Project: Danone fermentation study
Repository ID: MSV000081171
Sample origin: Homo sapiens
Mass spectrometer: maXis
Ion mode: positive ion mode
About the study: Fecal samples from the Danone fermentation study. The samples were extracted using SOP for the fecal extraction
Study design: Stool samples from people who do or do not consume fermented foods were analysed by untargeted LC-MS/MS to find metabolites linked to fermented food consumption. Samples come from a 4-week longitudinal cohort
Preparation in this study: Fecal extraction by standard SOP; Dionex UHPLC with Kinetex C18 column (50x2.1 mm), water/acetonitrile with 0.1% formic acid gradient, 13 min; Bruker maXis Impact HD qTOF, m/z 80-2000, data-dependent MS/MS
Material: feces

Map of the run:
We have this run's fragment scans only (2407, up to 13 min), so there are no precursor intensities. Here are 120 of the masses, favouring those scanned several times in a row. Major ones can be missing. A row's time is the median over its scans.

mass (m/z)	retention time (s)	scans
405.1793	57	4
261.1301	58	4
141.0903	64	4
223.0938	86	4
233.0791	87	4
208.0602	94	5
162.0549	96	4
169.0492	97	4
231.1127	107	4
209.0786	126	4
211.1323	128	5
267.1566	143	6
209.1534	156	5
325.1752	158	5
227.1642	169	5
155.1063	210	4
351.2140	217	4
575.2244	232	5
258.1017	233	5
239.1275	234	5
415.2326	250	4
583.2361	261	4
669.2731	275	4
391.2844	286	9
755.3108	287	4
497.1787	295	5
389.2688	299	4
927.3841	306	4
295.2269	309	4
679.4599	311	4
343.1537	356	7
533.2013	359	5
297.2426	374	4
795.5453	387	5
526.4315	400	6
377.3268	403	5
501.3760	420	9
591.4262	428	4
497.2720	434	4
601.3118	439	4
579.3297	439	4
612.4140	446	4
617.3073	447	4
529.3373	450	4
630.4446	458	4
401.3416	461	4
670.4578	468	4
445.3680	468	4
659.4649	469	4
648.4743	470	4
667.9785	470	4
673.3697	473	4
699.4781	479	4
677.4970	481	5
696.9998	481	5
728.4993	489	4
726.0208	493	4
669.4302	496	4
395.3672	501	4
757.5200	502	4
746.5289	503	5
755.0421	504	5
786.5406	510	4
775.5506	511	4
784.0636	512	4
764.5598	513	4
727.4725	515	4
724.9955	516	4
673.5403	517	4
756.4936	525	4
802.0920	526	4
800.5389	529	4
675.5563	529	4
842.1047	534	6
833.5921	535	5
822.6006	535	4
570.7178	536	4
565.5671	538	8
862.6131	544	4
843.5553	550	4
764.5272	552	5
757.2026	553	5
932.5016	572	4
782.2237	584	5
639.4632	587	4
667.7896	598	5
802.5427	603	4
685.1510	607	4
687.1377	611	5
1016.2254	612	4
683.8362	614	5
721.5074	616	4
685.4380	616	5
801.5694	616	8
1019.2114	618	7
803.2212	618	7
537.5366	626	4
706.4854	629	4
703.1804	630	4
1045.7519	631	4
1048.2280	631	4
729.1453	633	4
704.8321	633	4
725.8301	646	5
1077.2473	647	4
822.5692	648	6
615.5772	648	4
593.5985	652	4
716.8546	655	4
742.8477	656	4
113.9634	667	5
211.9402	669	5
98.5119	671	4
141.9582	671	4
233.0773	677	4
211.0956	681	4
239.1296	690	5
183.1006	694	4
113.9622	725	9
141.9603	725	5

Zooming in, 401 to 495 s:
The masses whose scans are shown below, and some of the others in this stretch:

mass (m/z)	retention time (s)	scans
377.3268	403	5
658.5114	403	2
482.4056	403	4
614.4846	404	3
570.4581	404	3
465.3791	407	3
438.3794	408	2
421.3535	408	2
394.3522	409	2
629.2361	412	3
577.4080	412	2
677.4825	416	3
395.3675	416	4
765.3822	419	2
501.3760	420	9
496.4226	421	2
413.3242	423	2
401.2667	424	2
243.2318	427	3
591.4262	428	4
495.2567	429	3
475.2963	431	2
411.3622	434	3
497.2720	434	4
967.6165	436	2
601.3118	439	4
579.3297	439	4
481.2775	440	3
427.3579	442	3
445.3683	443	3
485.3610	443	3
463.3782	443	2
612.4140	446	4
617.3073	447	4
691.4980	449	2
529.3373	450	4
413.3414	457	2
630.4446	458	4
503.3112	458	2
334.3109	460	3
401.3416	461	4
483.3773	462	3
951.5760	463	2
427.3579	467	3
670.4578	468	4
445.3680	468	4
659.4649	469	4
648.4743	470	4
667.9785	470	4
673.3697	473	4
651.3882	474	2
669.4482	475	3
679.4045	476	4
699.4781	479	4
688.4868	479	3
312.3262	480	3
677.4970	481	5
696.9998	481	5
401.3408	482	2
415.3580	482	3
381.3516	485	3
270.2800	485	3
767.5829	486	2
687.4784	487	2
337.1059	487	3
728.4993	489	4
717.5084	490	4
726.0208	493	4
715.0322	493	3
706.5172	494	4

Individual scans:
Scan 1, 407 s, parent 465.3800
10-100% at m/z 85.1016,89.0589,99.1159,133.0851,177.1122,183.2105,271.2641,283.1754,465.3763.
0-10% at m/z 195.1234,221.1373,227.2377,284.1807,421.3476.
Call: C25H53O7+; most likely C25H52O7 as [M+H]+. No structure assigned. Estimated probability 0.99.
Candidates for C25H52O7 [M+H]+, with the chance of each: CCCCCCCCCCCCCOCCOCCOCCOCCOCCOCCO: 34%; CC(C)CCCCCCCCCCOCCOCCOCCOCCOCCOCCO: 13%; not listed: 53%
Peak formulas, by exact mass: 85.1016: C6H13+; 99.1159: C7H15+; 183.2105: C13H27+; 195.1234: C8H19O5+; 227.2377: C15H31O+; 271.2641: C17H35O2+; 283.1754: C12H27O7+; 465.3763: precursor

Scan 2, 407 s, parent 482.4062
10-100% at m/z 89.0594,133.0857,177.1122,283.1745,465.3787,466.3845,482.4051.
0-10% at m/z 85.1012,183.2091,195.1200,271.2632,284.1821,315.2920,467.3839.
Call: Elutes with scan 1, and together they fit one molecule, C25H52O7, as [M+H]+ there and [M+NH4]+ here. That would make the ion C25H56NO7+.
Candidates for C25H52O7 [M+NH4]+, with the chance of each: CCCCCCCCCCCCCOCCOCCOCCOCCOCCOCCO: 33%; CC(C)CCCCCCCCCCOCCOCCOCCOCCOCCOCCO: 15%; not listed: 52%
Peak formulas, by exact mass: 283.1745: C12H27O7+; 465.3787: C25H53O7+ (NH3 lost); 482.4051: precursor

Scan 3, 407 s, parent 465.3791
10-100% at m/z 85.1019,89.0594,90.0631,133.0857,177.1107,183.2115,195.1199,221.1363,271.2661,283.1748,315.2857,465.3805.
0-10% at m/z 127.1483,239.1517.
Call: C25H53O7+; most likely C25H52O7 as [M+H]+. No structure assigned. Estimated probability 0.99.
Candidates for C25H52O7 [M+H]+, with the chance of each: CCCCCCCCCCCCCOCCOCCOCCOCCOCCOCCO: 34%; CC(C)CCCCCCCCCCOCCOCCOCCOCCOCCOCCO: 13%; not listed: 53%
Peak formulas, by exact mass: 85.1019: C6H13+; 127.1483: C9H19+; 183.2115: C13H27+; 283.1748: C12H27O7+; 465.3805: precursor

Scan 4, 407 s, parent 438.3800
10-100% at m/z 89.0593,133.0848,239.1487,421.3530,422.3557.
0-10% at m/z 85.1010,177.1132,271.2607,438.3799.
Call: C23H52NO6+; most likely C23H48O6 as [M+NH4]+. No structure assigned. Estimated probability 0.97. Class: Organooxygen compounds.
Candidates for C23H48O6 [M+NH4]+, with the chance of each: 2-[2-[2-[2-(2-tridecoxyethoxy)ethoxy]ethoxy]ethoxy]ethanol, CCCCCCCCCCCCCOCCOCCOCCOCCOCCO: 37%; CCCCCCCCCCC(C)COCCOCCOCCOCCOCCO (in silico): 3%; not listed: 60%
Peak formulas, by exact mass: 239.1487: C10H23O6+; 421.3530: C23H49O6+ (NH3 lost); 438.3799: precursor

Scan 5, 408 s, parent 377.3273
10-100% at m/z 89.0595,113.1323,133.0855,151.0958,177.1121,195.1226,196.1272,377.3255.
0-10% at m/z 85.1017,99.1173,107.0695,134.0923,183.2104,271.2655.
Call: C21H45O5+; most likely C21H44O5 as [M+H]+. No structure assigned. Estimated probability 0.98.
Candidates for C21H44O5 [M+H]+, with the chance of each: 2-[2-[2-(2-tridecoxyethoxy)ethoxy]ethoxy]ethanol, CCCCCCCCCCCCCOCCOCCOCCOCCO: 43%; 2-[2-[2-[2-(11-methyldodecoxy)ethoxy]ethoxy]ethoxy]ethanol, CC(C)CCCCCCCCCCOCCOCCOCCOCCO: 5%; not listed: 52%
Peak formulas, by exact mass: 85.1017: C6H13+; 99.1173: C7H15+; 107.0695: C4H11O3+; 113.1323: C8H17+; 151.0958: C6H15O4+; 183.2104: C13H27+; 195.1226: C8H19O5+; 377.3255: precursor

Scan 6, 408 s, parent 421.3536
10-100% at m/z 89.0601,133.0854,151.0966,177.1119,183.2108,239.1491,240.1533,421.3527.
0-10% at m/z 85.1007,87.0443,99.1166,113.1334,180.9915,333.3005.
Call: Appears at about the same time as scan 4, and together they fit one molecule, C23H48O6, as [M+NH4]+ there and [M+H]+ here. That would make the ion C23H49O6+.
Candidates for C23H48O6 [M+H]+, with the chance of each: 2-[2-[2-[2-(2-tridecoxyethoxy)ethoxy]ethoxy]ethoxy]ethanol, CCCCCCCCCCCCCOCCOCCOCCOCCOCCO: 46%; CC(C)CC(C)CC(C)CC(C)COCCOCCOCCOCCOCCO: 4%; CC(C)CC(C)CCCC(C)CCOCCOCCOCCOCCOCCO: 3%; not listed: 47%
Peak formulas, by exact mass: 85.1007: C6H13+; 87.0443: C4H7O2+; 99.1166: C7H15+; 151.0966: C6H15O4+; 183.2108: C13H27+; 239.1491: C10H23O6+; 333.3005: C19H41O4+ (C4H8O2 lost); 421.3527: precursor

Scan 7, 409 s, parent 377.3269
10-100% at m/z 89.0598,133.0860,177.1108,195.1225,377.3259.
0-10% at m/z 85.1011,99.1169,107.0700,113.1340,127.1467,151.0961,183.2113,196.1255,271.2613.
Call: Ion formula C21H45O5+; adduct and structure open. Estimated probability 1.00. Class: Organooxygen compounds.
Peak formulas, by exact mass: 85.1011: C6H13+; 99.1169: C7H15+; 107.0700: C4H11O3+; 151.0961: C6H15O4+; 183.2113: C13H27+; 195.1225: C8H19O5+; 271.2613: C17H35O2+; 377.3259: precursor

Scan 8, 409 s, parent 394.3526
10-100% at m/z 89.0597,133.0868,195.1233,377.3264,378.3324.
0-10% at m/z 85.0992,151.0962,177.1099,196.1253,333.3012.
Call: C21H48NO5+; most likely C21H44O5 as [M+NH4]+. No structure assigned. Estimated probability 0.91. Class: Organooxygen compounds.
Candidates for C21H44O5 [M+NH4]+, with the chance of each: 2-[2-[2-(2-tridecoxyethoxy)ethoxy]ethoxy]ethanol, CCCCCCCCCCCCCOCCOCCOCCOCCO: 26%; 2-[2-[2-[2-(11-methyldodecoxy)ethoxy]ethoxy]ethoxy]ethanol, CC(C)CCCCCCCCCCOCCOCCOCCOCCO: 3%; not listed: 71%
Peak formulas, by exact mass: 151.0962: C6H15O4+; 195.1233: C8H19O5+; 377.3264: C21H45O5+ (NH3 lost)

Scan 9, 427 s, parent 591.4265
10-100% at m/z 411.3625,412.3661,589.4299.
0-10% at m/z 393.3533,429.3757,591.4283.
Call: C35H59O7+; most likely C35H58O7 as [M+H]+. No structure assigned. Estimated probability 0.95.
Candidates for C35H58O7 [M+H]+, with the chance of each: CCC(CCC(C)C1CCC2C3C(=O)C=C4CC(OC5OC(CO)C(O)C(O)C5O)CCC4(C)C3CCC12C)C(C)C: 47%; not listed: 53%
Peak formulas, by exact mass: 393.3533: C29H45+; 411.3625: C29H47O+; 591.4283: precursor

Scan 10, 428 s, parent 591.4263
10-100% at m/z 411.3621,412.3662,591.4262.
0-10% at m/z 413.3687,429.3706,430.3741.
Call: C35H59O7+; most likely C35H58O7 as [M+H]+. No structure assigned. Estimated probability 0.95.
Candidates for C35H58O7 [M+H]+, with the chance of each: CCC(CCC(C)C1CCC2C3C(=O)C=C4CC(OC5OC(CO)C(O)C(O)C5O)CCC4(C)C3CCC12C)C(C)C: 47%; not listed: 53%
Peak formulas, by exact mass: 411.3621: C29H47O+; 429.3706: C29H49O2+; 591.4262: precursor

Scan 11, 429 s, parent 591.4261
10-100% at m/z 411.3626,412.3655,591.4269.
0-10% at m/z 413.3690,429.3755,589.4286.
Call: C35H59O7+; most likely C35H58O7 as [M+H]+. No structure assigned. Estimated probability 0.95.
Candidates for C35H58O7 [M+H]+, with the chance of each: CCC(CCC(C)C1CCC2C3C(=O)C=C4CC(OC5OC(CO)C(O)C(O)C5O)CCC4(C)C3CCC12C)C(C)C: 47%; not listed: 53%
Peak formulas, by exact mass: 411.3626: C29H47O+; 591.4269: precursor

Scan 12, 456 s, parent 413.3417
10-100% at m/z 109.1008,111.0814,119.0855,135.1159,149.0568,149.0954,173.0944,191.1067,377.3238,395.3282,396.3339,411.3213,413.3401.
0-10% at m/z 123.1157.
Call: Ion formula C28H45O2+; adduct and structure open. Estimated probability 0.98. Class: Steroids and steroid derivatives.
Candidates, with the chance of each: 1alpha-hydroxyvitamin D2, C=C1C(=CC=C2CCCC3(C)C2CCC3C(C)C=CC(C)C(C)C)CC(O)CC1O as [M+H]+: 47%; C=C1C(=CC=C2CCCC3(C)C2CCC3C(C)CCCC(C)C)CC(O)C(=C)C1O as [M+H]+: 5%; C=C1C(=CC=C2CCCC3(C)C2CCC3C(C)CCCC(C)(C)O)CC(O)CC1(C)O as [M+H-H2O]+: 4%; not listed: 44%
Peak formulas, by exact mass: 109.1008: C8H13+; 119.0855: C9H11+; 123.1157: C9H15+; 135.1159: C10H15+; 149.0954: C10H13O+; 191.1067: C12H15O2+; 395.3282: C28H43O+ (H2O lost); 413.3401: precursor

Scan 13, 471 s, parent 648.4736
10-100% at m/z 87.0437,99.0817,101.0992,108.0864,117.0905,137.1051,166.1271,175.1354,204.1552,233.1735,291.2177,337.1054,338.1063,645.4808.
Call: By mass alone: 87.0437 C4H7O2+.

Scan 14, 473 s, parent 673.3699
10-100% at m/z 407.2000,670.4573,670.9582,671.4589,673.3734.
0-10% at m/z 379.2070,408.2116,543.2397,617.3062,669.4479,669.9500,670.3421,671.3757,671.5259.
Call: Best ion formula, uncertain: C39H54NaO8+. This ion alone may not settle the call. Much of the strong signal is not assigned to this ion.

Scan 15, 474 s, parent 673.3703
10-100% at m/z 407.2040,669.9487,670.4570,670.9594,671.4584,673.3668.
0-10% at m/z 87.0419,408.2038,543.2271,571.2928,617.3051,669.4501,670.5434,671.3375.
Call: Best ion formula, uncertain: C39H54NaO8+. This ion alone may not settle the call. Much of the strong signal is not assigned to this ion.

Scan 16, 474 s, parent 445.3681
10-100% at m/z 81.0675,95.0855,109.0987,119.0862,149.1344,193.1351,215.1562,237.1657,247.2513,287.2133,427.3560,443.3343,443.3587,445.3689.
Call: Ion formula C29H49O3+; adduct and structure open.

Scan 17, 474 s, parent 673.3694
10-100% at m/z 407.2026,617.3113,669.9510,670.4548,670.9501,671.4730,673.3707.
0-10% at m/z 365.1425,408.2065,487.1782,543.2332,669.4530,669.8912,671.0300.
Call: Best ion formula, uncertain: C39H54NaO8+. This ion alone may not settle the call.

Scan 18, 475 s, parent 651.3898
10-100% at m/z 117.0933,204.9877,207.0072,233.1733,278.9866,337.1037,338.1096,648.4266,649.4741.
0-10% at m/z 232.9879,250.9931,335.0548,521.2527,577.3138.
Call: Best ion formula, uncertain: C39H55O8+. A better scan would help confirm this.

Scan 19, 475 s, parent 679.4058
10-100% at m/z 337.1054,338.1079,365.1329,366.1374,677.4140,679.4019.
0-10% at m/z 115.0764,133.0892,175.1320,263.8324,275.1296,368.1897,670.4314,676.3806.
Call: Best ion formula, uncertain: C37H59O11+. A better scan would help confirm this.

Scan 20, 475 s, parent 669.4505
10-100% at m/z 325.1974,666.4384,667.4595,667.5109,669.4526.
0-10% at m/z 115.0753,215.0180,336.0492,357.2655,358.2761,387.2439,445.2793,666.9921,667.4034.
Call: By mass alone: 115.0753 C6H11O2+.

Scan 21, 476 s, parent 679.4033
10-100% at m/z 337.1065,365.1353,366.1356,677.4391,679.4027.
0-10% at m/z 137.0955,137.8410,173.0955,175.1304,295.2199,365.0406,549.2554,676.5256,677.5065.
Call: Best ion formula, uncertain: C37H59O11+. A better scan would help confirm this.

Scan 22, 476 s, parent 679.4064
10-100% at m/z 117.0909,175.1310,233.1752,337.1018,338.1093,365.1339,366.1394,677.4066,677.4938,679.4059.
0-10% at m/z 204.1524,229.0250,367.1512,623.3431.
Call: Best ion formula, uncertain: C37H59O11+. A better scan would help confirm this.

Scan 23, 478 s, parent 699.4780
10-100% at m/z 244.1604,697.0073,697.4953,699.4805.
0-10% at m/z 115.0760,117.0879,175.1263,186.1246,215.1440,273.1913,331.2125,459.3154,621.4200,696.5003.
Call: Best ion formula, uncertain: C40H68NaO8+. This ion alone may not settle the call.

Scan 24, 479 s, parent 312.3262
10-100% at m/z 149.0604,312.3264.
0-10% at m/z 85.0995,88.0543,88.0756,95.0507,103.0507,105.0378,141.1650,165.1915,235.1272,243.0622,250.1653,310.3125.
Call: Ion formula C20H42NO+; adduct and structure open. A better scan would help confirm this.

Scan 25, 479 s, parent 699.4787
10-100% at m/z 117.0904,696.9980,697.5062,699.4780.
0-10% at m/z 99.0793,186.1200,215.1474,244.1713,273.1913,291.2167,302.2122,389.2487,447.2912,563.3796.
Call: Best ion formula, uncertain: C40H68NaO8+. This ion alone may not settle the call.

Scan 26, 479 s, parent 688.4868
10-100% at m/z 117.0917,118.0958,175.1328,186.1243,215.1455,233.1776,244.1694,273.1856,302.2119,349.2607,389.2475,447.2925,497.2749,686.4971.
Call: By mass alone: 117.0917 C6H13O2+.

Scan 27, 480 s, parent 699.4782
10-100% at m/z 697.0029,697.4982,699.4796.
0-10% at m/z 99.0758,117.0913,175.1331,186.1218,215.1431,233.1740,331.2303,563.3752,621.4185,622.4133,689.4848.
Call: Best ion formula, uncertain: C40H68NaO8+. This ion alone may not settle the call.

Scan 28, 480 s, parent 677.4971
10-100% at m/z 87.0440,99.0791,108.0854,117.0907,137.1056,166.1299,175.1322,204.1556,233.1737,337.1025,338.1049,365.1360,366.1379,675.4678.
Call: Best ion formula, uncertain: C40H69O8+. A better scan would help confirm this.

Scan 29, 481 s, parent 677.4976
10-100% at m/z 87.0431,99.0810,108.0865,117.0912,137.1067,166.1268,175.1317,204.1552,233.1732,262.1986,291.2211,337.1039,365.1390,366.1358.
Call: Best ion formula, uncertain: C40H69O8+. A better scan would help confirm this.

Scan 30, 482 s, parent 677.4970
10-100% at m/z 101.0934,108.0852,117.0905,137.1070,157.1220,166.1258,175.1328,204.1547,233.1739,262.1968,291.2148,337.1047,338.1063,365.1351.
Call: Best ion formula, uncertain: C40H69O8+. A better scan would help confirm this.

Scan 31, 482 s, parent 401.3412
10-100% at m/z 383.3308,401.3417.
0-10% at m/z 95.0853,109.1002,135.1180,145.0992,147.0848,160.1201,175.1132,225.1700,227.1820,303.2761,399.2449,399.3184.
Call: Ion formula C27H45O2+; adduct and structure open.

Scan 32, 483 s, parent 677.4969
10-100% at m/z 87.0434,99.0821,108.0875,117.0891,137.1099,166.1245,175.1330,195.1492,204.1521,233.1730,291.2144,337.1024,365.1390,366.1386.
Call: Best ion formula, uncertain: C40H69O8+. A better scan would help confirm this.

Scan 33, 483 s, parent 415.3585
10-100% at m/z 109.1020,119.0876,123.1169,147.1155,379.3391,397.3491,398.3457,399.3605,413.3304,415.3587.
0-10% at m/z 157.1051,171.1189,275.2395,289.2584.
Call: Best ion formula, uncertain: C28H47O2+. A better scan would help confirm this.

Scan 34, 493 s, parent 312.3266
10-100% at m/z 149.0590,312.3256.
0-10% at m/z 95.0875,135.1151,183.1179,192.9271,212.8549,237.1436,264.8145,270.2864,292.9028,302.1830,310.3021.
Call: Best ion formula, uncertain: C20H42NO+. A better scan would help confirm this.

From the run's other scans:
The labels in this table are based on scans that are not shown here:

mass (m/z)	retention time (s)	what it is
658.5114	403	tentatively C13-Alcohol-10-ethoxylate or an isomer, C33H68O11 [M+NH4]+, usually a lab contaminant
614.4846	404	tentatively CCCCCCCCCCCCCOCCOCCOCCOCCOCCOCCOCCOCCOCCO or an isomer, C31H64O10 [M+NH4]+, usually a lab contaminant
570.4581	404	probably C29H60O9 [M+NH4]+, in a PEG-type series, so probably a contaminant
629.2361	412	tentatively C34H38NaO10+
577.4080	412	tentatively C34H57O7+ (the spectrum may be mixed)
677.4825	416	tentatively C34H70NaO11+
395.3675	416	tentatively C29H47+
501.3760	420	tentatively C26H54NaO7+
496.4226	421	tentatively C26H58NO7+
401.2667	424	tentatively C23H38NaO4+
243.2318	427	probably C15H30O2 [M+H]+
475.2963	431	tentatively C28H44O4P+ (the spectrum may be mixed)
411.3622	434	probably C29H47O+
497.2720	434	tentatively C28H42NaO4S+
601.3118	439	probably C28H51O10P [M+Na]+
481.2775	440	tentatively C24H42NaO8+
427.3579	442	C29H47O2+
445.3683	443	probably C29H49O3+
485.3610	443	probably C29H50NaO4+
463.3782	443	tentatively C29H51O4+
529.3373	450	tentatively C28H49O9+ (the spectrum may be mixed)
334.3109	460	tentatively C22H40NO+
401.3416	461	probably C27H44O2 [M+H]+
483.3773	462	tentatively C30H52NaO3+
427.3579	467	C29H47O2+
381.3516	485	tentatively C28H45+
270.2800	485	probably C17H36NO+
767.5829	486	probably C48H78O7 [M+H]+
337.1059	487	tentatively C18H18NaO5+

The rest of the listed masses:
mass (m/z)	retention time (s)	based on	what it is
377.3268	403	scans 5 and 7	probably C21H44O5 [M+H]+, in a PEG-type series, so probably a contaminant
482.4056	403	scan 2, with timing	probably [M+NH4]+ of the molecule that gives 465.3791 (C25H52O7), in a PEG-type series, so probably a contaminant
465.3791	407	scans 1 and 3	probably C25H52O7 [M+H]+, in a PEG-type series, so probably a contaminant
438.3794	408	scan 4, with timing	probably [M+NH4]+ of the molecule that gives 421.3535 (C23H48O6), in a PEG-type series, so probably a contaminant
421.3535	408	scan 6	probably C23H48O6 [M+H]+, in a PEG-type series, so probably a contaminant
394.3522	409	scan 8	probably C21H44O5 [M+NH4]+, in a PEG-type series, so probably a contaminant
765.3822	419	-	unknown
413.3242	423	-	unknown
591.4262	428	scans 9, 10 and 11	probably C35H58O7 [M+H]+
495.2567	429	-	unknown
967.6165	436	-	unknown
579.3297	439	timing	probably [M+H]+ of the molecule that gives 601.3118 (C28H51O10P)
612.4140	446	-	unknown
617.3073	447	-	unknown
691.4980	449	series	likely an ethoxylated polymer, in a series with steps of C2H4O
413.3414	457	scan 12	C28H45O2+
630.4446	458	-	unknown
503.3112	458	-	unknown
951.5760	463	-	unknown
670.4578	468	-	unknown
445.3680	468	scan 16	probably C29H49O3+
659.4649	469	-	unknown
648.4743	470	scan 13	unknown
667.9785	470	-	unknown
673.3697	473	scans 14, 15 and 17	tentatively C39H54NaO8+ (the spectrum may be mixed)
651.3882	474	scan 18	tentatively C39H55O8+
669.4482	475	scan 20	unknown
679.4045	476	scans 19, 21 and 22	tentatively C37H59O11+
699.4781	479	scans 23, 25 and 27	tentatively C40H68NaO8+
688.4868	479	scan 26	unknown
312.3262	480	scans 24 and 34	probably C20H42NO+
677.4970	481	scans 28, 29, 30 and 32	tentatively C40H69O8+
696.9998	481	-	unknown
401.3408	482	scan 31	probably C27H45O2+
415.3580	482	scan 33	tentatively C28H47O2+
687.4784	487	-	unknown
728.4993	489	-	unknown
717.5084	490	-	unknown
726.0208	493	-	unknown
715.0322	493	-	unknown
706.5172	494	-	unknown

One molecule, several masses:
- At 407 s, 2 masses probably come from one molecule, C25H52O7, in a PEG-type series, so probably a contaminant: 465.3791 [M+H]+ and 482.4056 [M+NH4]+.
- At 408 s, 2 masses probably come from one molecule, C23H48O6, in a PEG-type series, so probably a contaminant: 421.3535 [M+H]+ and 438.3794 [M+NH4]+.
- At 439 s, 2 masses probably come from one molecule, C28H51O10P: 601.3118 [M+Na]+ and 579.3297 [M+H]+.